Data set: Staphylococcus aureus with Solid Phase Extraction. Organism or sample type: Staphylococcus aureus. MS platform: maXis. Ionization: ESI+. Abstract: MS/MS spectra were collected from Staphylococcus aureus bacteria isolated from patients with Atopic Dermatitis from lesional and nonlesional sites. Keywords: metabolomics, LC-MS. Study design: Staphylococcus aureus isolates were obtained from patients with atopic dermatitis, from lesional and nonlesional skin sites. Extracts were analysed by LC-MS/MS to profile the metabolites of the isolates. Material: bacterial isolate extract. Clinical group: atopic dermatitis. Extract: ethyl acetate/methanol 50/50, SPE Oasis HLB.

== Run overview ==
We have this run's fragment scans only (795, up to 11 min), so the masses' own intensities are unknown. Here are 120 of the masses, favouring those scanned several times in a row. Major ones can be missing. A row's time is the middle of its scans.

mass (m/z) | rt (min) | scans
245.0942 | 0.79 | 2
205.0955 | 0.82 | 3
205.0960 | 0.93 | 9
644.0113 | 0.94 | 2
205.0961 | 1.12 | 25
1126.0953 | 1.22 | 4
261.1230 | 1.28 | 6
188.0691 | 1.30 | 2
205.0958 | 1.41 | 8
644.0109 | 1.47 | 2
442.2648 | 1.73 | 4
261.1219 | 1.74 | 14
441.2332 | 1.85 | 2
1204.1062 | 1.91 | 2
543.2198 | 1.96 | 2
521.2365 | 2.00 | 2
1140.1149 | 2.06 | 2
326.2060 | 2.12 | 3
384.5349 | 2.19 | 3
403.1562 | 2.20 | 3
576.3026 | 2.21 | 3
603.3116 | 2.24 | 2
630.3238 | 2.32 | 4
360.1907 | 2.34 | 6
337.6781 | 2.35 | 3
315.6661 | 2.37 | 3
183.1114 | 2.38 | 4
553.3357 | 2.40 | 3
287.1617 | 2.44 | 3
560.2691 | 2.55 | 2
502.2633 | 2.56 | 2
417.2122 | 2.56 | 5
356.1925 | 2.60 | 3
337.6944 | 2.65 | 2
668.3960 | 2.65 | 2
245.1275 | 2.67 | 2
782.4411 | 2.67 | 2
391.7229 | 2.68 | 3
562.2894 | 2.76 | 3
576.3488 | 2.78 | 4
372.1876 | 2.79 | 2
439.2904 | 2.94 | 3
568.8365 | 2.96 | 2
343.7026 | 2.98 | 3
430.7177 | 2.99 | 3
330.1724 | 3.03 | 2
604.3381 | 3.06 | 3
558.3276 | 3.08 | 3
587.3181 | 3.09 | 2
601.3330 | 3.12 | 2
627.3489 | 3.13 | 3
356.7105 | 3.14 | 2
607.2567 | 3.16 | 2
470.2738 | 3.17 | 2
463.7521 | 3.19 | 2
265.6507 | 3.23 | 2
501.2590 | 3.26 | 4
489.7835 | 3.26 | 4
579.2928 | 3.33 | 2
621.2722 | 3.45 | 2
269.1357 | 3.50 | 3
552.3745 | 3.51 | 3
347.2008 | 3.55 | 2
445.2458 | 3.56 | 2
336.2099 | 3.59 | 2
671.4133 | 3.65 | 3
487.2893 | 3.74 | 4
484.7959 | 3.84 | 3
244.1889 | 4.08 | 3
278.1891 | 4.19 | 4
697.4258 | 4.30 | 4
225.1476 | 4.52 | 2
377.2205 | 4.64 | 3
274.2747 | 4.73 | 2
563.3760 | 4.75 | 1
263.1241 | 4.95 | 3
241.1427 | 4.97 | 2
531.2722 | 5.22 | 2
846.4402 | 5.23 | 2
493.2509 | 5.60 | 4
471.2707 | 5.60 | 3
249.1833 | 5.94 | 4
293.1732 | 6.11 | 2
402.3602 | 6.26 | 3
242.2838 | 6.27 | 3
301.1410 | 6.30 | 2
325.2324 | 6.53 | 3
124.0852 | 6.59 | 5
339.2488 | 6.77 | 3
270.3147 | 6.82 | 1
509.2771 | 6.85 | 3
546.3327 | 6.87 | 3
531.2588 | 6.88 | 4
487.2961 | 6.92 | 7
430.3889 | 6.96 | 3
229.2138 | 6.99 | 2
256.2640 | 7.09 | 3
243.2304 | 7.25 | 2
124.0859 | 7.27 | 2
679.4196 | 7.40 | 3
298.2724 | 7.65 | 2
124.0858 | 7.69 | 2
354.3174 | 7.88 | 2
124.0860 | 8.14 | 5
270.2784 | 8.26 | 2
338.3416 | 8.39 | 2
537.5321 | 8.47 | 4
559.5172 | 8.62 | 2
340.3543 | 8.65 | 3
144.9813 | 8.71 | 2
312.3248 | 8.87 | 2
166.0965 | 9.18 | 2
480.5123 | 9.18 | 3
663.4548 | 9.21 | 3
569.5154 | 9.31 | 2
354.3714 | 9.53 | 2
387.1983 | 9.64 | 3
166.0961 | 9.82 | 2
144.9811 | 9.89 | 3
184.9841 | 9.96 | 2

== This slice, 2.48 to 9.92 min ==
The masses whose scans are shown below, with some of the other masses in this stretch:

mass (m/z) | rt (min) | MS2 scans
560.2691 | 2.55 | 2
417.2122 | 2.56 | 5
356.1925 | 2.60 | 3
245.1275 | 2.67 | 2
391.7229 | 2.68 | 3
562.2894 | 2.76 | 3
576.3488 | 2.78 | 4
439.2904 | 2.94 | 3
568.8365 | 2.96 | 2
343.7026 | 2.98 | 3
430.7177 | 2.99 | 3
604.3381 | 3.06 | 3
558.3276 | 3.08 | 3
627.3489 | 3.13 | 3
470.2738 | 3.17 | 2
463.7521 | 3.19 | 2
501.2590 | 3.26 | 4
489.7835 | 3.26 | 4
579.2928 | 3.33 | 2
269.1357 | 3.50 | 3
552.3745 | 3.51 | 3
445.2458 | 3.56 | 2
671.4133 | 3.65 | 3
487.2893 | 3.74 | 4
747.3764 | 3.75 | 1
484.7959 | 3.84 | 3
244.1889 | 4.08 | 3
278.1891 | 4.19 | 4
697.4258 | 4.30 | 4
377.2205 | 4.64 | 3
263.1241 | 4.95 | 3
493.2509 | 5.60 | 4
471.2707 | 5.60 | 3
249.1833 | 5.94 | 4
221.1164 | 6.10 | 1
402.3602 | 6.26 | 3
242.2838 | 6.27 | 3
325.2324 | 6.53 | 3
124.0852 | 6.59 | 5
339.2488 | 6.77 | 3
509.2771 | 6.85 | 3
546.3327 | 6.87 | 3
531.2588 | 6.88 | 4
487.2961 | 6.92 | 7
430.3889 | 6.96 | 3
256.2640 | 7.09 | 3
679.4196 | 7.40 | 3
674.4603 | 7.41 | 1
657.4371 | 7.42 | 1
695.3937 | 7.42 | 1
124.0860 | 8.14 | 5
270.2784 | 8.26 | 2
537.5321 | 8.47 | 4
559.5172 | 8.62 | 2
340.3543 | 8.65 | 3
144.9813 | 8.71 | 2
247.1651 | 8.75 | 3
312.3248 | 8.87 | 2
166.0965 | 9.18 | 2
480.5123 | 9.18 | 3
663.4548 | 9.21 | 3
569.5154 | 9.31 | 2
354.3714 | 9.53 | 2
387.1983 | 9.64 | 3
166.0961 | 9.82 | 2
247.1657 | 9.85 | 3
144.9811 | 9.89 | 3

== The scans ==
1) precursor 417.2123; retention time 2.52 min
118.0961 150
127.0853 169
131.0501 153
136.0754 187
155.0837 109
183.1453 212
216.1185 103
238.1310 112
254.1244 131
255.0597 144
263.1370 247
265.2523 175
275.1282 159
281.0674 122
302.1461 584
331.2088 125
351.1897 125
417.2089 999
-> Ion C21H29N4O5+, likely [M+H]+ of C21H28N4O5; structure open. Class: Polypeptides. A better scan would help confirm this.
Peak assignments:
118.0961 C4H12N3O+
127.0853 C6H11N2O+
131.0501 C9H7O+
136.0754 C8H10NO+
155.0837 C12H11+
238.1310 C15H16N3+
275.1282 C16H19O4+
302.1461 C16H20N3O3+
351.1897 C18H27N2O5+ (loss of C3H2N2)
417.2089 C21H29N4O5+ (precursor)
Structure candidates for C21H28N4O5 [M+H]+, most likely first:
NCC(=O)N1CCCC1C(=O)NC(Cc1ccccc1)C(=O)N1CCCC1C(=O)O (in silico) (14%)
not listed (86%)

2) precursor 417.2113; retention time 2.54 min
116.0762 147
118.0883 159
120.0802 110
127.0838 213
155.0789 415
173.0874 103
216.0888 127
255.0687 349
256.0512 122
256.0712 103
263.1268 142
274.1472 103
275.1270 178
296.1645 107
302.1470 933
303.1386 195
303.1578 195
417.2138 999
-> Ion C21H29N4O5+, likely [M+H]+ of C21H28N4O5; structure open. Class: Polypeptides. A better scan would help confirm this.
Peak assignments:
120.0802 C8H10N+
255.0687 C9H11N4O5+
263.1268 C15H19O4+
275.1270 C16H19O4+
296.1645 C19H22NO2+
302.1470 C16H20N3O3+
417.2138 C21H29N4O5+ (precursor)
Structure candidates for C21H28N4O5 [M+H]+, most likely first:
NCC(=O)N1CCCC1C(=O)NC(Cc1ccccc1)C(=O)N1CCCC1C(=O)O (in silico) (14%)
not listed (86%)

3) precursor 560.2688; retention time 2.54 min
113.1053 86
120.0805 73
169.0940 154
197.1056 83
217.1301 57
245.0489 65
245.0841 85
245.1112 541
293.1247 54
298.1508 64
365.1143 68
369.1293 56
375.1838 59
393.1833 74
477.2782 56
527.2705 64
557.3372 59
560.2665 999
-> [M+H]+ of C27H37N5O8; probably CC(N)C(=O)N1CCCC1C(=O)NC(Cc1ccccc1)C(=O)N1CCCC1C(=O)NC(CCC(=O)O)C(=O)O or a near isomer. A better scan would help confirm this.
Peak assignments:
113.1053 C6H13N2+
120.0805 C8H10N+
197.1056 C13H13N2+
245.0489 C7H9N4O6+
245.1112 C10H17N2O5+
375.1838 C15H27N4O7+
560.2665 C27H38N5O8+ (precursor)

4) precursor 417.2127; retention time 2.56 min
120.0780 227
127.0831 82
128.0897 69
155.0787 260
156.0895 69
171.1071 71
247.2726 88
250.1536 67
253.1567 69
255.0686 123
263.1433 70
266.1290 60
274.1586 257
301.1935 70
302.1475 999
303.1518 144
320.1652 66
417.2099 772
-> Ion C21H29N4O5+, likely [M+H]+ of C21H28N4O5; structure open. Class: Polypeptides. A better scan would help confirm this.
Peak assignments:
250.1536 C13H20N3O2+
253.1567 C18H21O+
255.0686 C9H11N4O5+
263.1433 C19H19O+
266.1290 C16H16N3O+
274.1586 C20H20N+
302.1475 C16H20N3O3+
417.2099 C21H29N4O5+ (precursor)
Structure candidates for C21H28N4O5 [M+H]+, most likely first:
NCC(=O)N1CCCC1C(=O)NC(Cc1ccccc1)C(=O)N1CCCC1C(=O)O (in silico) (14%)
not listed (86%)

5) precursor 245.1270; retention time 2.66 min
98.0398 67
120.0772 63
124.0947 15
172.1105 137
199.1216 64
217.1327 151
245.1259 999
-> Ion formula probably C14H17N2O2+.
Peak assignments:
172.1105 C12H14N+ (loss of C2H3NO2)
199.1216 C13H15N2+ (loss of CH2O2)
217.1327 C13H17N2O+ (loss of CO)
245.1259 C14H17N2O2+ (precursor)
Structure candidates for C14H16N2O2 [M+H]+, most likely first:
4-amino-6-tert-butylquinoline-2-carboxylic acid, CC(C)(C)c1ccc2nc(C(=O)O)cc(N)c2c1 (20%)
not listed (80%)

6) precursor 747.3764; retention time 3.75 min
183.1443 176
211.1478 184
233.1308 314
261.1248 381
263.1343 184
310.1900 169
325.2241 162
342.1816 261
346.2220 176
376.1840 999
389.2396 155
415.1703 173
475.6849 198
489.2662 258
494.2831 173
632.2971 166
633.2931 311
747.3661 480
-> Ion formula probably C39H51N6O9+. A better scan would help confirm this.
Peak assignments:
211.1478 C16H19+
233.1308 C18H17+
263.1343 C9H19N4O5+
310.1900 C19H24N3O+
632.2971 C35H42N3O8+
633.2931 C34H41N4O8+
747.3661 C39H51N6O9+ (precursor)
Structure candidates for C39H50N6O9 [M+H]+, most likely first:
CC(C)CC(NC(=O)C(Cc1ccccc1)NC(=O)C1CCC(=O)N1)C(=O)N1CCCC1C(=O)NC(Cc1ccc(O)cc1)C(=O)N1CCCC1C(=O)O (in silico) (11%)
not listed (89%)

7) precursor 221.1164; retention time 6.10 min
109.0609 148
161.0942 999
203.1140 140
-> Ion formula probably C13H17O3+.
Peak assignments:
161.0942 C11H13O+ (loss of C2H4O2)
Structure candidates for C13H16O3 [M+H]+, most likely first:
COC(=O)C1CCc2cccc(OC)c2C1 (14%)
not listed (86%)

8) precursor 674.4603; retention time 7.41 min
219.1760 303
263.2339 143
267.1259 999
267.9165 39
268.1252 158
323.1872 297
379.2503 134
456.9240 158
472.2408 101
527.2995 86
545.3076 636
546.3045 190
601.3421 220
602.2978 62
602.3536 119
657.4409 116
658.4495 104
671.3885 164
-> Ion formula probably C39H64NO8+. A better scan would help confirm this.
Peak assignments:
219.1760 C15H23O+
263.2339 C18H31O+
545.3076 C31H45O8+
546.3045 C30H44NO8+
657.4409 C39H61O8+ (loss of NH3)

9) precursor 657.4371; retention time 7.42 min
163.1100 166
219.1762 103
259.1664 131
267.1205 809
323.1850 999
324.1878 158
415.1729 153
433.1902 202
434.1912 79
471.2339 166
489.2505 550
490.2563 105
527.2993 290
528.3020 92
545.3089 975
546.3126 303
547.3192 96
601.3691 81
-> Tentatively CC(C)(C)c1cc(CCC(=O)OCC(CO)(CO)COC(=O)CCc2cc(C(C)(C)C)c(O)c(C(C)(C)C)c2)cc(C(C)(C)C)c1O (C39H60O8, [M+H]+). Class: Benzene and substituted derivatives.
Peak assignments:
163.1100 C11H15O+
259.1664 C17H23O2+
267.1205 C14H19O5+
323.1850 C18H27O5+
415.1729 C23H27O7+
471.2339 C27H35O7+
489.2505 C27H37O8+
527.2993 C31H43O7+
545.3089 C31H45O8+
547.3192 C31H47O8+
601.3691 C35H53O8+ (loss of C4H8)
Structure candidates for C39H60O8 [M+H]+, most likely first:
CC(C)(C)c1cc(CCC(=O)OCC(CO)(CO)COC(=O)CCc2cc(C(C)(C)C)c(O)c(C(C)(C)C)c2)cc(C(C)(C)C)c1O (58%)
CC(C)(C)c1cc(CCC(=O)OCC(C)(COC(=O)CCc2cc(C(C)(C)C)c(O)c(C(C)(C)C)c2)C(O)O)cc(C(C)(C)C)c1O (4%)
not listed (38%)

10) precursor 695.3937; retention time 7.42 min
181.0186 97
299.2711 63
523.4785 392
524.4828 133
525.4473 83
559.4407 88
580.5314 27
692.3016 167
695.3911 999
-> Elutes with scan 9, and the two masses fit one molecule, C39H60O8, as [M+H]+ there and [M+K]+ here. So this ion is probably C39H60KO8+.

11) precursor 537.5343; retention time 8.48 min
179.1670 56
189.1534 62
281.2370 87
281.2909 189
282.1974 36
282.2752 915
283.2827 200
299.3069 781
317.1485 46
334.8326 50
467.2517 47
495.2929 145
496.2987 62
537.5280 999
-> [M+H]+ of C34H68N2O2; a weak lead is N-[2-(hexadecanoylamino)ethyl]hexadecanamide, CCCCCCCCCCCCCCCC(=O)NCCNC(=O)CCCCCCCCCCCCCCC or something close to it. Class: Fatty Acyls.
Peak assignments:
281.2909 C18H37N2+
282.2752 C18H36NO+
299.3069 C18H39N2O+
537.5280 C34H69N2O2+ (precursor)

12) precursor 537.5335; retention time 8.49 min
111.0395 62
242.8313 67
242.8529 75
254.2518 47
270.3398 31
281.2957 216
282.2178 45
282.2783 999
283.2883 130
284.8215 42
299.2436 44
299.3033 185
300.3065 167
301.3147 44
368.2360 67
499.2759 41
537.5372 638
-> [M+H]+ of C34H68N2O2; a weak lead is N-[2-(hexadecanoylamino)ethyl]hexadecanamide, CCCCCCCCCCCCCCCC(=O)NCCNC(=O)CCCCCCCCCCCCCCC or something close to it. Class: Fatty Acyls. A better scan would help confirm this.
Peak assignments:
281.2957 C18H37N2+
282.2783 C18H36NO+
299.3033 C18H39N2O+
537.5372 C34H69N2O2+ (precursor)

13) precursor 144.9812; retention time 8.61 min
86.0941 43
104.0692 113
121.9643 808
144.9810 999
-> Ion formula probably C2H7ClO3P+.

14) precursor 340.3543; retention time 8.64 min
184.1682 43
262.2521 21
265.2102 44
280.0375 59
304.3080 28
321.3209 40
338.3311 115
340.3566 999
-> Composition C22H46NO+; not identified further. A better scan would help confirm this.

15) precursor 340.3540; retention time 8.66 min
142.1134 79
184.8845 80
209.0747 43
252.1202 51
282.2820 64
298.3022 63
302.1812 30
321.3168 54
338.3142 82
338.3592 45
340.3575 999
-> Composition C22H46NO+; not identified further. A better scan would help confirm this.

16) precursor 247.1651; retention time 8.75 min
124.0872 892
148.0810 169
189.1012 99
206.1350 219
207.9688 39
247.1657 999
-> Composition C12H19N6+; not identified further. A better scan would help confirm this.
Peak assignments:
124.0872 C6H10N3+
247.1657 C12H19N6+ (precursor)

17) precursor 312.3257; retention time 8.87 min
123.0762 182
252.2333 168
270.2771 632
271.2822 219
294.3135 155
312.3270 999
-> Composition C20H42NO+; not identified further.
Peak assignments:
270.2771 C17H36NO+ (loss of C3H6)
294.3135 C20H40N+ (loss of H2O)
312.3270 C20H42NO+ (precursor)
Structure candidates for C20H41NO [M+H]+, most likely first:
N-propan-2-ylheptadecanamide, CCCCCCCCCCCCCCCCC(=O)NC(C)C (7%)
N-propylheptadecanamide, CCCCCCCCCCCCCCCCC(=O)NCCC (4%)
not listed (89%)

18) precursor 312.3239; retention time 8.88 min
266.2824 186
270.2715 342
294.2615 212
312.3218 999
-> Ion formula probably C20H42NO+. A better scan would help confirm this.

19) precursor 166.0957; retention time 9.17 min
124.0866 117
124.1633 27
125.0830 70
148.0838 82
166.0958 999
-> Ion C8H12N3O+, likely [M+H]+ of C8H11N3O; structure open.
Peak assignments:
124.0866 C6H10N3+ (loss of C2H2O)
166.0958 C8H12N3O+ (precursor)
Structure candidates for C8H11N3O [M+H]+, most likely first:
N-(4,6-dimethylpyrimidin-2-yl)acetamide, CC(=O)Nc1nc(C)cc(C)n1 (19%)
N-(2,4-diaminophenyl)acetamide, CC(=O)Nc1ccc(N)cc1N (5%)
not listed (76%)

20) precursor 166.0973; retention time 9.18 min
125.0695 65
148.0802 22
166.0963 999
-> Composition C8H12N3O+; not identified further. A better scan would help confirm this.
Peak assignments:
125.0695 C6H9N2O+ (loss of C2H3N)
166.0963 C8H12N3O+ (precursor)

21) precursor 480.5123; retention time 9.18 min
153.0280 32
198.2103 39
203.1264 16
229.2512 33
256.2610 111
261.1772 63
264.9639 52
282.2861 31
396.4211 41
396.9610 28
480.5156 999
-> Ion formula probably C32H66NO+.

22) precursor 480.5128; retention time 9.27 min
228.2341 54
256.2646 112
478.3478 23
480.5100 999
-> Ion formula probably C32H66NO+.
Peak assignments:
256.2646 C16H34NO+
480.5100 C32H66NO+ (precursor)
Structure candidates for C32H65NO [M+H]+, most likely first:
N-hexadecylhexadecanamide, CCCCCCCCCCCCCCCCNC(=O)CCCCCCCCCCCCCCC (37%)
N-octadecyltetradecanamide, CCCCCCCCCCCCCCCCCCNC(=O)CCCCCCCCCCCCC (8%)
2-ethyl-N-hexadecyltetradecanamide, CCCCCCCCCCCCCCCCNC(=O)C(CC)CCCCCCCCCCCC (5%)
not listed (50%)

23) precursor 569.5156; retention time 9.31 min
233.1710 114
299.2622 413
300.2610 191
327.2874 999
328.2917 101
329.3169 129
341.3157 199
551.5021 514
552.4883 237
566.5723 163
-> Composition C35H69O5+; not identified further. A better scan would help confirm this.

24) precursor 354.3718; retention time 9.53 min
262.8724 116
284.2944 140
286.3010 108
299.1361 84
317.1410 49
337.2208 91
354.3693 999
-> Composition C23H48NO+; not identified further. A better scan would help confirm this.

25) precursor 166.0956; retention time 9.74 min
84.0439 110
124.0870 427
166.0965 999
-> Ion C8H12N3O+, likely [M+H]+ of C8H11N3O; structure open. Class: Organonitrogen compounds. A better scan would help confirm this.
Peak assignments:
84.0439 C4H6NO+ (loss of C4H6N2)
124.0870 C6H10N3+ (loss of C2H2O)
166.0965 C8H12N3O+ (precursor)

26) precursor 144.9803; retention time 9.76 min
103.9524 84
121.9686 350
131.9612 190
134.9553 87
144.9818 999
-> Reads as inorganic or metal-containing ion.

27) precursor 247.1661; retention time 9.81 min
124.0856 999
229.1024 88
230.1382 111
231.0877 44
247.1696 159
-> Ion formula probably C12H19N6+. A better scan would help confirm this.
Peak assignments:
124.0856 C6H10N3+
230.1382 C12H16N5+ (loss of NH3)

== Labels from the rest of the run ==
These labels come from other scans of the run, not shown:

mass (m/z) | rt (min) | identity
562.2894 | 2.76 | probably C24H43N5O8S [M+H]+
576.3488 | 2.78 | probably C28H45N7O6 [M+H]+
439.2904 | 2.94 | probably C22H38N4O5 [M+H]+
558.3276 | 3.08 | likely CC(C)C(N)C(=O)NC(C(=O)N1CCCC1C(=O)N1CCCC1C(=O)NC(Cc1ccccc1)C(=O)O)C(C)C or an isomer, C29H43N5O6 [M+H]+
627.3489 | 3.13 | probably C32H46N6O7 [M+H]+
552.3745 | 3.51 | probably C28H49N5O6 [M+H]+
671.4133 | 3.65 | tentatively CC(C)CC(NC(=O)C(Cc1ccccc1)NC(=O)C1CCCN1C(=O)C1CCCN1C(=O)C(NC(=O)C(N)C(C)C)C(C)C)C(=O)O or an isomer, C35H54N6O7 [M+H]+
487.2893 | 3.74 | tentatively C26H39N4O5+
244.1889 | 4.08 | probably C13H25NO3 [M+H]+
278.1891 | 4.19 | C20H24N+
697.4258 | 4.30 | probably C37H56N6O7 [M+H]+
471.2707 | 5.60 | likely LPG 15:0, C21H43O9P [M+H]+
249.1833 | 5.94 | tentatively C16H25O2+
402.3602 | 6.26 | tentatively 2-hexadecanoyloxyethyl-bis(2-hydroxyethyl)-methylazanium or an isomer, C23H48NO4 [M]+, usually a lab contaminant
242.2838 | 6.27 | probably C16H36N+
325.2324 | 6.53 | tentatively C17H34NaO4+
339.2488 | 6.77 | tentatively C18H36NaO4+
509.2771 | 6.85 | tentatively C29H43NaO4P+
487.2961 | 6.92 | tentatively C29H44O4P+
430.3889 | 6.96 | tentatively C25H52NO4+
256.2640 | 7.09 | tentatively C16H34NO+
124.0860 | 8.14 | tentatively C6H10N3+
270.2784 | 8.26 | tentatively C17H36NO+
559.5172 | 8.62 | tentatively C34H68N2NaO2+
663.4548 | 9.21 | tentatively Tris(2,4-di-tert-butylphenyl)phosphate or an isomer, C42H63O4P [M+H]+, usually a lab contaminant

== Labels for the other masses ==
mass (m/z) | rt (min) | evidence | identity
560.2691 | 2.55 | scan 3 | likely CC(N)C(=O)N1CCCC1C(=O)NC(Cc1ccccc1)C(=O)N1CCCC1C(=O)NC(CCC(=O)O)C(=O)O or an isomer, C27H37N5O8 [M+H]+
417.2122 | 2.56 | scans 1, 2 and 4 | probably C21H28N4O5 [M+H]+
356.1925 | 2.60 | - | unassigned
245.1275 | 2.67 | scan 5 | tentatively C14H17N2O2+
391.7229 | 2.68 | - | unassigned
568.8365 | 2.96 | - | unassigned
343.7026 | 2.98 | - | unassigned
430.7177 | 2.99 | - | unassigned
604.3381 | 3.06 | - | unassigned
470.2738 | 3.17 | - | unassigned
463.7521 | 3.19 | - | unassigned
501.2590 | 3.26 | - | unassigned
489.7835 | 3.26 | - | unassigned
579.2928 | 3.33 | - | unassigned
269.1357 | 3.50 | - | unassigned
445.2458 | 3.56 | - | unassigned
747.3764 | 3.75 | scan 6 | tentatively C39H51N6O9+
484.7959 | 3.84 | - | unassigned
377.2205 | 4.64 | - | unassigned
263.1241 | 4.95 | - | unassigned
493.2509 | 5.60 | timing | probably [M+Na]+ of the molecule that gives 471.2707 (likely LPG 15:0)
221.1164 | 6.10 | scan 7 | tentatively C13H17O3+
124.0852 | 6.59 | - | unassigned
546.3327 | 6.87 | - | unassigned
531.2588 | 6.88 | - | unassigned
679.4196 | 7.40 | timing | probably [M+Na]+ of the molecule that gives 657.4371 (C39H60O8), usually a lab contaminant
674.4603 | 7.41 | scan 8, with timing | probably [M+NH4]+ of the molecule that gives 657.4371 (C39H60O8), usually a lab contaminant
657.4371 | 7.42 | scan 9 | tentatively CC(C)(C)c1cc(CCC(=O)OCC(CO)(CO)COC(=O)CCc2cc(C(C)(C)C)c(O)c(C(C)(C)C)c2)cc(C(C)(C)C)c1O, C39H60O8 [M+H]+, usually a lab contaminant
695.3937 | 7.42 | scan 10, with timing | probably [M+K]+ of the molecule that gives 657.4371 (C39H60O8), usually a lab contaminant
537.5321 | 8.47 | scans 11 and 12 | tentatively N-[2-(hexadecanoylamino)ethyl]hexadecanamide or an isomer, C34H68N2O2 [M+H]+, usually a lab contaminant
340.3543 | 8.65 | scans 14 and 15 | probably C22H46NO+
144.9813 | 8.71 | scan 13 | tentatively C2H7ClO3P+
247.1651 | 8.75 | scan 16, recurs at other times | probably C12H19N6+ (perhaps background, or a peak's tail)
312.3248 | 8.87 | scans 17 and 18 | C20H42NO+
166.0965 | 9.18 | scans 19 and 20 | probably C8H11N3O [M+H]+
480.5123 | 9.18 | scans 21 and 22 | tentatively C32H66NO+
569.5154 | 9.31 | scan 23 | probably C35H69O5+
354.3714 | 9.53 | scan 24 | probably C23H48NO+
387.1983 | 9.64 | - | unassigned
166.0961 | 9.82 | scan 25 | probably C8H11N3O [M+H]+
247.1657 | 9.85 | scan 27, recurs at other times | tentatively C12H19N6+ (perhaps background, or a peak's tail)
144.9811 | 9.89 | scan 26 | probably an inorganic or metal-containing ion

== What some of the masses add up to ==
- At 5.60 min, 2 masses probably come from one molecule, likely LPG 15:0 (C21H43O9P): 471.2707 [M+H]+ and 493.2509 [M+Na]+.
- At 7.42 min, 4 masses probably come from one molecule, tentatively CC(C)(C)c1cc(CCC(=O)OCC(CO)(CO)COC(=O)CCc2cc(C(C)(C)C)c(O)c(C(C)(C)C)c2)cc(C(C)(C)C)c1O (C39H60O8), usually a lab contaminant: 657.4371 [M+H]+, 679.4196 [M+Na]+, 674.4603 [M+NH4]+ and 695.3937 [M+K]+.